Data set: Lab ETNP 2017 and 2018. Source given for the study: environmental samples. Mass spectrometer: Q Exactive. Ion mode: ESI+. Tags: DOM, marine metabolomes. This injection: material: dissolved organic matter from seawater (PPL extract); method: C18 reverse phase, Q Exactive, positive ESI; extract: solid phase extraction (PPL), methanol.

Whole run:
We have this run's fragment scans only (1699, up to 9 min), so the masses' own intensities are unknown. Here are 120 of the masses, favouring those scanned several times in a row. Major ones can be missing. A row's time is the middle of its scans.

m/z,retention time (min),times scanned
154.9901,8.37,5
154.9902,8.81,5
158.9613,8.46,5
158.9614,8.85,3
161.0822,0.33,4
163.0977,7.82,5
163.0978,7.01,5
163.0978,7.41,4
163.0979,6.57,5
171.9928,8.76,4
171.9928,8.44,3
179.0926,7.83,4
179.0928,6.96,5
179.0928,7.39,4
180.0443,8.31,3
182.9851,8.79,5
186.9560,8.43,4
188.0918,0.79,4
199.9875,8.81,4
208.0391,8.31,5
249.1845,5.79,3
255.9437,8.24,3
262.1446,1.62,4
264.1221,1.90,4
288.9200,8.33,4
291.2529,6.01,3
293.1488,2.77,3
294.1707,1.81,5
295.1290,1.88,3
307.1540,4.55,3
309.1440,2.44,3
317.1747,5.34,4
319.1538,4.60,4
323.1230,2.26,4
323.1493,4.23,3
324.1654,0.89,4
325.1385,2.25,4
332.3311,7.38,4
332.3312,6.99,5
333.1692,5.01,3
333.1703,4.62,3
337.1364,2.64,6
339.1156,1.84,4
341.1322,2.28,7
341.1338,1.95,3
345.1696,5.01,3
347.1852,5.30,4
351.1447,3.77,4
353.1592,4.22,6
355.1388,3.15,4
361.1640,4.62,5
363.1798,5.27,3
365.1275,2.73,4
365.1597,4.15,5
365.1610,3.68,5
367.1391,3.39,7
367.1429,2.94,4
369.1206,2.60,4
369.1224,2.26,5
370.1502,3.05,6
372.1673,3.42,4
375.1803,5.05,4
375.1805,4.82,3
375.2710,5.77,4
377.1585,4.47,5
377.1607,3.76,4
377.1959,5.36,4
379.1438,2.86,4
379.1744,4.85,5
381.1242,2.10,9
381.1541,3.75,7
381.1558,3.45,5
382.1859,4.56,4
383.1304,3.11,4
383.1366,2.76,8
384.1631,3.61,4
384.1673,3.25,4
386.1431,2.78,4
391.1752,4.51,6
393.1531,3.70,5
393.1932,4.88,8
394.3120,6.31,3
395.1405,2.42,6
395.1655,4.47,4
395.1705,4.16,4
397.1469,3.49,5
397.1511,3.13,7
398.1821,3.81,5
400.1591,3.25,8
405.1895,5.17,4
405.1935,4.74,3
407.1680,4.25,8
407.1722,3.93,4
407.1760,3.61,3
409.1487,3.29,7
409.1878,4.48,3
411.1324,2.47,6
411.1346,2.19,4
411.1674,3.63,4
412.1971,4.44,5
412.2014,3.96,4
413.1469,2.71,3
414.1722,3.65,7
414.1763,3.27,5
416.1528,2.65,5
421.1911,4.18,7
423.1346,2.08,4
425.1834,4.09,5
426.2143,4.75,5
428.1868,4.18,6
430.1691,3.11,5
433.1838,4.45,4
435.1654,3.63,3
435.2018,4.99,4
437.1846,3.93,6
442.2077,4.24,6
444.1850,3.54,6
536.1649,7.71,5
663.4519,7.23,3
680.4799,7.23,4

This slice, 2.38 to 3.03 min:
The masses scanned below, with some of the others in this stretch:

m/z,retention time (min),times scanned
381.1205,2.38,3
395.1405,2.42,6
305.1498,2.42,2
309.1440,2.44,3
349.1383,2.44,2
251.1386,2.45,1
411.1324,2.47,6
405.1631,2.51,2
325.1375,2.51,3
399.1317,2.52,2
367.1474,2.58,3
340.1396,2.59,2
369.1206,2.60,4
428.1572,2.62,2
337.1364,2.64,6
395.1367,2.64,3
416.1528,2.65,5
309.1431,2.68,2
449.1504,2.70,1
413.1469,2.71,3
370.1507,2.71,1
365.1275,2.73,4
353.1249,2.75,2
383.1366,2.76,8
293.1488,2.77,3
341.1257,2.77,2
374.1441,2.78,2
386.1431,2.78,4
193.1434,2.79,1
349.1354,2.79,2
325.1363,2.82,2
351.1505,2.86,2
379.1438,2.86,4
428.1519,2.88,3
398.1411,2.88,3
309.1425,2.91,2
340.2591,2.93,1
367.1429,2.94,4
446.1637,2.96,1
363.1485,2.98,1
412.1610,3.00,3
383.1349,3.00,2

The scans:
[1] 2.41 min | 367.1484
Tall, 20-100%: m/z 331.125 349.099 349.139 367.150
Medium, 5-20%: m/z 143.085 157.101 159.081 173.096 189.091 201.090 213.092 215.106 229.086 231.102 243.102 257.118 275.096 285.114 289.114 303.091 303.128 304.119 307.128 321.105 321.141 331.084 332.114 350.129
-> Tentative composition C17H23N2O7+. A better scan would help confirm this.
Annotated peaks: m/z 143.085 C11H11+; m/z 157.101 C12H13+; m/z 159.081 C11H11O+; m/z 173.096 C12H13O+; m/z 189.091 C12H13O2+; m/z 201.090 C13H13O2+; m/z 213.092 C14H13O2+; m/z 215.106 C14H15O2+; m/z 229.086 C14H13O3+; m/z 231.102 C14H15O3+; m/z 243.102 C15H15O3+; m/z 257.118 C16H17O3+; m/z 289.114 C12H19NO7+•; m/z 304.119 C16H18NO5+ loss of CH5NO2; m/z 307.128 C15H19N2O5+ loss of C2H4O2; m/z 332.114 C17H18NO6+ loss of H2O + NH3; m/z 349.139 C17H21N2O6+ loss of H2O; m/z 367.150 C17H23N2O7+ (precursor)

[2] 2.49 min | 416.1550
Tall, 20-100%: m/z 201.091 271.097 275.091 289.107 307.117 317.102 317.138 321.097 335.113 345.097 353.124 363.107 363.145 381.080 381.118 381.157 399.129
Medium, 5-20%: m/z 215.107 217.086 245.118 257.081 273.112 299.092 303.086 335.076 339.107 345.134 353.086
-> C18H26NO10+; most likely C18H22O10 as [M+NH4]+. No structure assigned.
Annotated peaks: m/z 201.091 C13H13O2+; m/z 215.107 C14H15O2+; m/z 217.086 C13H13O3+; m/z 245.118 C15H17O3+; m/z 257.081 C15H13O4+; m/z 271.097 C16H15O4+; m/z 273.112 C16H17O4+; m/z 275.091 C15H15O5+; m/z 289.107 C16H17O5+; m/z 299.092 C17H15O5+; m/z 303.086 C16H15O6+; m/z 307.117 C16H19O6+; m/z 317.102 C17H17O6+; m/z 321.097 C16H17O7+; m/z 335.076 C16H15O8+; m/z 335.113 C17H19O7+; m/z 339.107 C16H19O8+ loss of C2H7NO2; m/z 345.097 C18H17O7+; m/z 353.086 C16H17O9+; m/z 353.124 C17H21O8+ loss of CH5NO2; m/z 363.107 C18H19O8+ loss of 2 H2O + NH3; m/z 381.118 C18H21O9+ loss of H2O + NH3; m/z 399.129 C18H23O10+ loss of NH3

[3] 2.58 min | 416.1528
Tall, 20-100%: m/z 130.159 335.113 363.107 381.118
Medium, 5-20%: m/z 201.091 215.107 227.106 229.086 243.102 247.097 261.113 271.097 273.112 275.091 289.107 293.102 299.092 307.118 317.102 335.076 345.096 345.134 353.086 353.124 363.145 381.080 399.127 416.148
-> Ion formula C18H26NO10+; adduct and structure open.
Annotated peaks: m/z 201.091 C13H13O2+; m/z 215.107 C14H15O2+; m/z 227.106 C15H15O2+; m/z 243.102 C15H15O3+; m/z 247.097 C14H15O4+; m/z 261.113 C15H17O4+; m/z 271.097 C16H15O4+; m/z 273.112 C16H17O4+; m/z 275.091 C15H15O5+; m/z 289.107 C16H17O5+; m/z 293.102 C15H17O6+; m/z 299.092 C17H15O5+; m/z 307.118 C16H19O6+; m/z 317.102 C17H17O6+; m/z 335.076 C16H15O8+; m/z 335.113 C17H19O7+; m/z 345.096 C18H17O7+; m/z 353.086 C16H17O9+; m/z 353.124 C17H21O8+ loss of CH5NO2; m/z 363.107 C18H19O8+ loss of 2 H2O + NH3; m/z 381.118 C18H21O9+ loss of H2O + NH3; m/z 399.127 C18H23O10+ loss of NH3

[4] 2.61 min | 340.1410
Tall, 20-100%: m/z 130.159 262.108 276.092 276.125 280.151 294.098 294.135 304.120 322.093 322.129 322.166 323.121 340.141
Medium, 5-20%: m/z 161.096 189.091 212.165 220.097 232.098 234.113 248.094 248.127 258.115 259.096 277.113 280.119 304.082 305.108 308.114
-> Ion formula C16H22NO7+; adduct and structure open.
Annotated peaks: m/z 161.096 C11H13O+; m/z 189.091 C12H13O2+; m/z 220.097 C12H14NO3+; m/z 232.098 C13H14NO3+; m/z 234.113 C13H16NO3+; m/z 248.127 C14H18NO3+ loss of C2H4O4; m/z 259.096 C15H15O4+; m/z 262.108 C14H16NO4+ loss of C2H6O3; m/z 276.125 C15H18NO4+ loss of CH2O2 + H2O; m/z 280.119 C14H18NO5+ loss of C2H4O2; m/z 294.098 C14H16NO6+ loss of C2H6O; m/z 294.135 C15H20NO5+ loss of CH2O2; m/z 308.114 C15H18NO6+ loss of CH4O; m/z 322.129 C16H20NO6+ loss of H2O; m/z 340.141 C16H22NO7+ (precursor)

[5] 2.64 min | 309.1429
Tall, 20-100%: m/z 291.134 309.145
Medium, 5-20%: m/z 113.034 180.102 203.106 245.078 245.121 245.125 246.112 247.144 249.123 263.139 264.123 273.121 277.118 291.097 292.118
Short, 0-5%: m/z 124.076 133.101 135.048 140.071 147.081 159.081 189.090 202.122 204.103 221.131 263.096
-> Ion formula C15H21N2O5+; adduct and structure open.
Annotated peaks: m/z 113.034 C4H5N2O2+; m/z 124.076 C7H10NO+; m/z 133.101 C10H13+; m/z 140.071 C7H10NO2+; m/z 147.081 C10H11O+; m/z 159.081 C11H11O+; m/z 180.102 C10H14NO2+; m/z 189.090 C12H13O2+; m/z 202.122 C13H16NO+; m/z 203.106 C13H15O2+; m/z 246.112 C14H16NO3+ loss of CH5NO2; m/z 247.144 C14H19N2O2+ loss of CH2O3; m/z 249.123 C13H17N2O3+ loss of C2H4O2; m/z 263.139 C14H19N2O3+ loss of CH2O2; m/z 264.123 C14H18NO4+ loss of CH3NO; m/z 277.118 C14H17N2O4+ loss of CH4O; m/z 291.134 C15H19N2O4+ loss of H2O; m/z 292.118 C15H18NO5+ loss of NH3; m/z 309.145 C15H21N2O5+ (precursor)

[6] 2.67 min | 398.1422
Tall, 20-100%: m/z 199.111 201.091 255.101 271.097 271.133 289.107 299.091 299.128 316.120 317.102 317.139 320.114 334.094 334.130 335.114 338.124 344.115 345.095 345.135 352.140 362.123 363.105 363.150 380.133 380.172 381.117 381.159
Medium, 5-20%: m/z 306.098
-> Ion formula C18H24NO9+; adduct and structure open.
Annotated peaks: m/z 199.111 C14H15O+; m/z 201.091 C13H13O2+; m/z 255.101 C16H15O3+; m/z 271.097 C16H15O4+; m/z 271.133 C17H19O3+; m/z 289.107 C16H17O5+; m/z 299.091 C17H15O5+; m/z 306.098 C15H16NO6+ loss of C3H8O3; m/z 317.102 C17H17O6+; m/z 320.114 C16H18NO6+ loss of C2H6O3; m/z 334.130 C17H20NO6+ loss of CH2O2 + H2O; m/z 335.114 C17H19O7+ loss of CH5NO2; m/z 338.124 C16H20NO7+ loss of C2H4O2; m/z 345.095 C18H17O7+ loss of 2 H2O + NH3; m/z 352.140 C17H22NO7+ loss of CH2O2; m/z 362.123 C18H20NO7+ loss of 2 H2O; m/z 380.133 C18H22NO8+ loss of H2O; m/z 381.117 C18H21O9+ loss of NH3

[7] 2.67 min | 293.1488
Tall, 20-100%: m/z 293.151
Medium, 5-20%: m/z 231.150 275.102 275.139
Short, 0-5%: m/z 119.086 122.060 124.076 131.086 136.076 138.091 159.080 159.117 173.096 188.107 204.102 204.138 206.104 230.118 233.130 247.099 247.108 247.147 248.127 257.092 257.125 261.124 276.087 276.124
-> Ion formula C15H21N2O4+; adduct and structure open.
Annotated peaks: m/z 119.086 C9H11+; m/z 122.060 C7H8NO+; m/z 124.076 C7H10NO+; m/z 131.086 C10H11+; m/z 136.076 C8H10NO+; m/z 138.091 C8H12NO+; m/z 159.080 C11H11O+; m/z 159.117 C12H15+; m/z 173.096 C12H13O+; m/z 188.107 C12H14NO+; m/z 204.102 C12H14NO2+ loss of C3H7NO2; m/z 204.138 C13H18NO+ loss of C2H3NO3; m/z 206.104 C11H14N2O2+•; m/z 230.118 C14H16NO2+ loss of CH5NO2; m/z 231.150 C14H19N2O+ loss of CH2O3; m/z 233.130 C13H17N2O2+ loss of C2H4O2; m/z 247.108 C13H15N2O3+ loss of C2H6O; m/z 248.127 C14H18NO3+ loss of CH3NO; m/z 261.124 C14H17N2O3+ loss of CH4O; m/z 275.139 C15H19N2O3+ loss of H2O; m/z 276.124 C15H18NO4+ loss of NH3; m/z 293.151 C15H21N2O4+ (precursor)

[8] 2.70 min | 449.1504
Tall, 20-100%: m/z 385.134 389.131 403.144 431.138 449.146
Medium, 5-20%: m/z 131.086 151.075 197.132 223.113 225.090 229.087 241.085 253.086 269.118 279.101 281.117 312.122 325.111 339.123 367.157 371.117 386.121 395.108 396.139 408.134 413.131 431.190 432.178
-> Tentative formulas, best first: C22H27Cl2N4O2+ 0.15. Mass differences fit 2 H2O to 413.131, CH2O2 to 403.144, C2H4O2 to 389.131, CH2O2 + H2O to 385.134. Low-mass fragments fit 131.086 C10H11+.

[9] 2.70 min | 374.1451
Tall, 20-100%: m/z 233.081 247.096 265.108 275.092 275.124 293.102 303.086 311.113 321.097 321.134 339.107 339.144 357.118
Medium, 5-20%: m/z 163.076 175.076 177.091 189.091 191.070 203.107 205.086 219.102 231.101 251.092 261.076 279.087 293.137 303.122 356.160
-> C16H24NO9+; most likely C16H20O9 as [M+NH4]+. No structure assigned.
Annotated peaks: m/z 163.076 C10H11O2+; m/z 175.076 C11H11O2+; m/z 177.091 C11H13O2+; m/z 189.091 C12H13O2+; m/z 191.070 C11H11O3+; m/z 203.107 C13H15O2+; m/z 205.086 C12H13O3+; m/z 219.102 C13H15O3+; m/z 231.101 C14H15O3+; m/z 233.081 C13H13O4+; m/z 247.096 C14H15O4+; m/z 251.092 C13H15O5+; m/z 261.076 C14H13O5+; m/z 265.108 C14H17O5+; m/z 275.092 C15H15O5+; m/z 279.087 C14H15O6+; m/z 293.102 C15H17O6+; m/z 303.086 C16H15O6+; m/z 311.113 C15H19O7+ loss of CH5NO2; m/z 321.097 C16H17O7+ loss of 2 H2O + NH3; m/z 339.107 C16H19O8+ loss of H2O + NH3; m/z 357.118 C16H21O9+ loss of NH3

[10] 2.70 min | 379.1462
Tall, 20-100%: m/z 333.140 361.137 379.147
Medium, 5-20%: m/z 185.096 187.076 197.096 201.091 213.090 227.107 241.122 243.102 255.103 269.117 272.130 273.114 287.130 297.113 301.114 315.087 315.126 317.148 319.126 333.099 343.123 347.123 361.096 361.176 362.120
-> Formula only (level 4): ion C19H21F2N2O4+; adduct uncertain.
Annotated peaks: m/z 197.096 C14H13O+; m/z 201.091 C13H13O2+; m/z 213.090 C14H13O2+; m/z 241.122 C16H17O2+; m/z 272.130 C13H19FNO4+; m/z 273.114 C16H16FNO2+•; m/z 297.113 C18H17O4+ loss of CH4F2N2; m/z 301.114 C17H15F2N2O+ loss of C2H6O3; m/z 315.126 C18H18FNO3+•; m/z 317.148 C17H21N2O4+ loss of C2F2; m/z 319.126 C17H17F2N2O2+ loss of C2H4O2; m/z 333.140 C18H19F2N2O2+ loss of CH2O2; m/z 343.123 C19H18FNO4+•; m/z 361.137 C19H19F2N2O3+ loss of H2O; m/z 362.120 C19H18F2NO4+ loss of NH3; m/z 379.147 C19H21F2N2O4+ (precursor)

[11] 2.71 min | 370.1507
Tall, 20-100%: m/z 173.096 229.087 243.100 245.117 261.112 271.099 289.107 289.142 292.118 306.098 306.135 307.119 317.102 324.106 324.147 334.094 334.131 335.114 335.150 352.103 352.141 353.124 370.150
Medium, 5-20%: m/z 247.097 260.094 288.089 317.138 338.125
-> Ion formula C17H24NO8+; adduct and structure open.
Annotated peaks: m/z 173.096 C12H13O+; m/z 229.087 C14H13O3+; m/z 243.100 C15H15O3+; m/z 245.117 C15H17O3+; m/z 247.097 C14H15O4+; m/z 261.112 C15H17O4+; m/z 289.107 C16H17O5+; m/z 292.118 C15H18NO5+ loss of C2H6O3; m/z 306.098 C15H16NO6+; m/z 306.135 C16H20NO5+ loss of CH2O2 + H2O; m/z 307.119 C16H19O6+ loss of CH5NO2; m/z 317.102 C17H17O6+ loss of 2 H2O + NH3; m/z 324.106 C15H18NO7+ loss of C2H6O; m/z 335.114 C17H19O7+ loss of H2O + NH3; m/z 338.125 C16H20NO7+ loss of CH4O; m/z 352.141 C17H22NO7+ loss of H2O; m/z 353.124 C17H21O8+ loss of NH3; m/z 370.150 C17H24NO8+ (precursor)

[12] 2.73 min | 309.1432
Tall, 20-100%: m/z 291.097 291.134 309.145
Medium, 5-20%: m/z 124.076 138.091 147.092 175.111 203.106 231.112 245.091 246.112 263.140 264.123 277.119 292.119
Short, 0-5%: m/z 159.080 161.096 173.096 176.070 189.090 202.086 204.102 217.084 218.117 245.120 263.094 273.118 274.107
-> Ion formula C15H21N2O5+; adduct and structure open.
Annotated peaks: m/z 124.076 C7H10NO+; m/z 138.091 C8H12NO+; m/z 147.092 C9H11N2+; m/z 159.080 C11H11O+; m/z 161.096 C11H13O+; m/z 173.096 C12H13O+; m/z 175.111 C12H15O+; m/z 176.070 C10H10NO2+; m/z 189.090 C12H13O2+; m/z 202.086 C12H12NO2+; m/z 203.106 C13H15O2+; m/z 204.102 C12H14NO2+; m/z 218.117 C13H16NO2+ loss of C2H5NO3; m/z 231.112 C13H15N2O2+ loss of C2H6O3; m/z 245.091 C13H13N2O3+; m/z 246.112 C14H16NO3+ loss of CH5NO2; m/z 263.140 C14H19N2O3+ loss of CH2O2; m/z 264.123 C14H18NO4+ loss of CH3NO; m/z 274.107 C15H16NO4+ loss of H2O + NH3; m/z 277.119 C14H17N2O4+ loss of CH4O; m/z 291.134 C15H19N2O4+ loss of H2O; m/z 292.119 C15H18NO5+ loss of NH3; m/z 309.145 C15H21N2O5+ (precursor)

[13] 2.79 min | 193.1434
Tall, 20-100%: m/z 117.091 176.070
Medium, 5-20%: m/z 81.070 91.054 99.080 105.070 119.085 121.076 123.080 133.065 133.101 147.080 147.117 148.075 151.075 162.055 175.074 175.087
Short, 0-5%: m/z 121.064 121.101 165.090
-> C9H21O4+; most likely C9H20O4 as [M+H]+. No structure assigned.
Annotated peaks: m/z 81.070 C6H9+; m/z 91.054 C7H7+; m/z 99.080 C6H11O+; m/z 105.070 C8H9+; m/z 117.091 C6H13O2+ loss of C3H8O2; m/z 121.101 C9H13+; m/z 123.080 C8H11O+

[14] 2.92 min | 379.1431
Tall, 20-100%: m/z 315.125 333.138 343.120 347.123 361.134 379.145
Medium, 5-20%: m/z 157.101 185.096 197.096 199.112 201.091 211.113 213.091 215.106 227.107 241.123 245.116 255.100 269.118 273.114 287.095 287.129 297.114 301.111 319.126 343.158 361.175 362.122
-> Mass differences fit CH2O2 to 333.138. Low-mass fragments fit 157.101 C12H13+.

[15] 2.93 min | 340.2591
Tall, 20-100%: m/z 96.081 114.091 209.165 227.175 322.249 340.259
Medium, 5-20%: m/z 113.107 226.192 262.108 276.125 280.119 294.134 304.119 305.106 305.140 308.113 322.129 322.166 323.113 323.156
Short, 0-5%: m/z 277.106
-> Tentatively O=C1CCCCCNC(=O)CCCCCNC(=O)CCCCCN1 (C18H33N3O3, [M+H]+). Class: Lactams.
Chance of each structure: O=C1CCCCCNC(=O)CCCCCNC(=O)CCCCCN1 as [M+H]+ (67%); 6-[6-(6-aminohexanoylamino)hexanoylamino]hexanoic acid, NCCCCCC(=O)NCCCCCC(=O)NCCCCCC(=O)O as [M+H-H2O]+ (3%); none of these (30%)
Annotated peaks: m/z 96.081 C6H10N+; m/z 113.107 C6H13N2+; m/z 114.091 C6H12NO+; m/z 209.165 C12H21N2O+; m/z 226.192 C12H24N3O+; m/z 227.175 C12H23N2O2+; m/z 322.249 C18H32N3O2+ loss of H2O; m/z 340.259 C18H34N3O3+ (precursor)

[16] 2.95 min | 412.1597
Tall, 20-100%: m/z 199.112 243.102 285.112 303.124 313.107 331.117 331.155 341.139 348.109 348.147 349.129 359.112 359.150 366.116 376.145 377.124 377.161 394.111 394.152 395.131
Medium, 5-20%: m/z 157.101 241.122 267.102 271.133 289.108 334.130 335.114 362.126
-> Mass differences fit H2O + NH3 to 377.124. Low-mass fragments fit 157.101 C12H13+.

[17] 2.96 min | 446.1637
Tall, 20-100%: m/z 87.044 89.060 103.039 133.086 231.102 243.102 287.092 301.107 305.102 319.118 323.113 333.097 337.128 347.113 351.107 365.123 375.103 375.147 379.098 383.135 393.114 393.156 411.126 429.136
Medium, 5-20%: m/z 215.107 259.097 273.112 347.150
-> C19H28NO11+; most likely C19H24O11 as [M+NH4]+. No structure assigned.
Annotated peaks: m/z 87.044 C4H7O2+; m/z 89.060 C4H9O2+; m/z 103.039 C4H7O3+; m/z 133.086 C6H13O3+; m/z 215.107 C14H15O2+; m/z 231.102 C14H15O3+; m/z 243.102 C15H15O3+; m/z 273.112 C16H17O4+; m/z 287.092 C16H15O5+; m/z 301.107 C17H17O5+; m/z 305.102 C16H17O6+; m/z 319.118 C17H19O6+; m/z 323.113 C16H19O7+; m/z 333.097 C17H17O7+; m/z 337.128 C17H21O7+; m/z 347.113 C18H19O7+; m/z 351.107 C17H19O8+; m/z 365.123 C18H21O8+; m/z 383.135 C18H23O9+ loss of CH5NO2

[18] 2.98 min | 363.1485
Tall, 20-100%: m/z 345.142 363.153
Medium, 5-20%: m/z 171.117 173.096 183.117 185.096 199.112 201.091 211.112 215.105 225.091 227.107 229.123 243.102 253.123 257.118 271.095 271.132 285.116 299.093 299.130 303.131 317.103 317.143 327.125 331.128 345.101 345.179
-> Reads as calcium adduct ion (CaC15H30NO4Cl+).

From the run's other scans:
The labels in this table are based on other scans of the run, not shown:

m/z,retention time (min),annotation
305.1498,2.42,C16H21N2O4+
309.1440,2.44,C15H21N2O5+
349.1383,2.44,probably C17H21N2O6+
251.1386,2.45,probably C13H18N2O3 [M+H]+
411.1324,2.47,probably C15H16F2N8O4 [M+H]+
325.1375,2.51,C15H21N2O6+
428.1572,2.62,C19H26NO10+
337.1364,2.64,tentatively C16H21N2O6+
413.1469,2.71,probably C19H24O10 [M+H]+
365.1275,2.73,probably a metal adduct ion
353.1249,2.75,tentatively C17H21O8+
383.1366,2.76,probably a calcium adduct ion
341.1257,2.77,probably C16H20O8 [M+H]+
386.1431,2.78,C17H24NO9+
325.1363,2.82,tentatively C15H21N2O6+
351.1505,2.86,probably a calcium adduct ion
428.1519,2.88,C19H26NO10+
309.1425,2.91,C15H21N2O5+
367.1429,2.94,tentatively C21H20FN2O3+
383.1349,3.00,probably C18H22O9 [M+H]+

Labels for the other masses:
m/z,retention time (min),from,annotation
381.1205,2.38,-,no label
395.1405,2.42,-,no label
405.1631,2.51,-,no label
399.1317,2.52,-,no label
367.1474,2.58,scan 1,tentatively C17H23N2O7+
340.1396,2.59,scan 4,C16H22NO7+
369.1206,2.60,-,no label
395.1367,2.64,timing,probably [M+H-H2O]+ of the molecule that gives 413.1469 (C19H24O10)
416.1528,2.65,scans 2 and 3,probably C18H22O10 [M+NH4]+
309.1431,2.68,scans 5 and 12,C15H21N2O5+
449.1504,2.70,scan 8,no label
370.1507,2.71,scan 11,C17H24NO8+
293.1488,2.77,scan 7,C15H21N2O4+
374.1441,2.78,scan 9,probably C16H20O9 [M+NH4]+
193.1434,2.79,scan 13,probably C9H20O4 [M+H]+
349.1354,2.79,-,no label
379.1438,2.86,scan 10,C19H21F2N2O4+
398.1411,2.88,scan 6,C18H24NO9+
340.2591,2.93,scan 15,"tentatively O=C1CCCCCNC(=O)CCCCCNC(=O)CCCCCN1, C18H33N3O3 [M+H]+, usually a lab contaminant"
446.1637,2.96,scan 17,probably C19H24O11 [M+NH4]+
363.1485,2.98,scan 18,probably a calcium adduct ion
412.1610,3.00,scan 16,no label

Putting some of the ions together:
- At 2.71 min, 2 masses probably come from one molecule, C19H24O10: 413.1469 [M+H]+ and 395.1367 [M+H-H2O]+.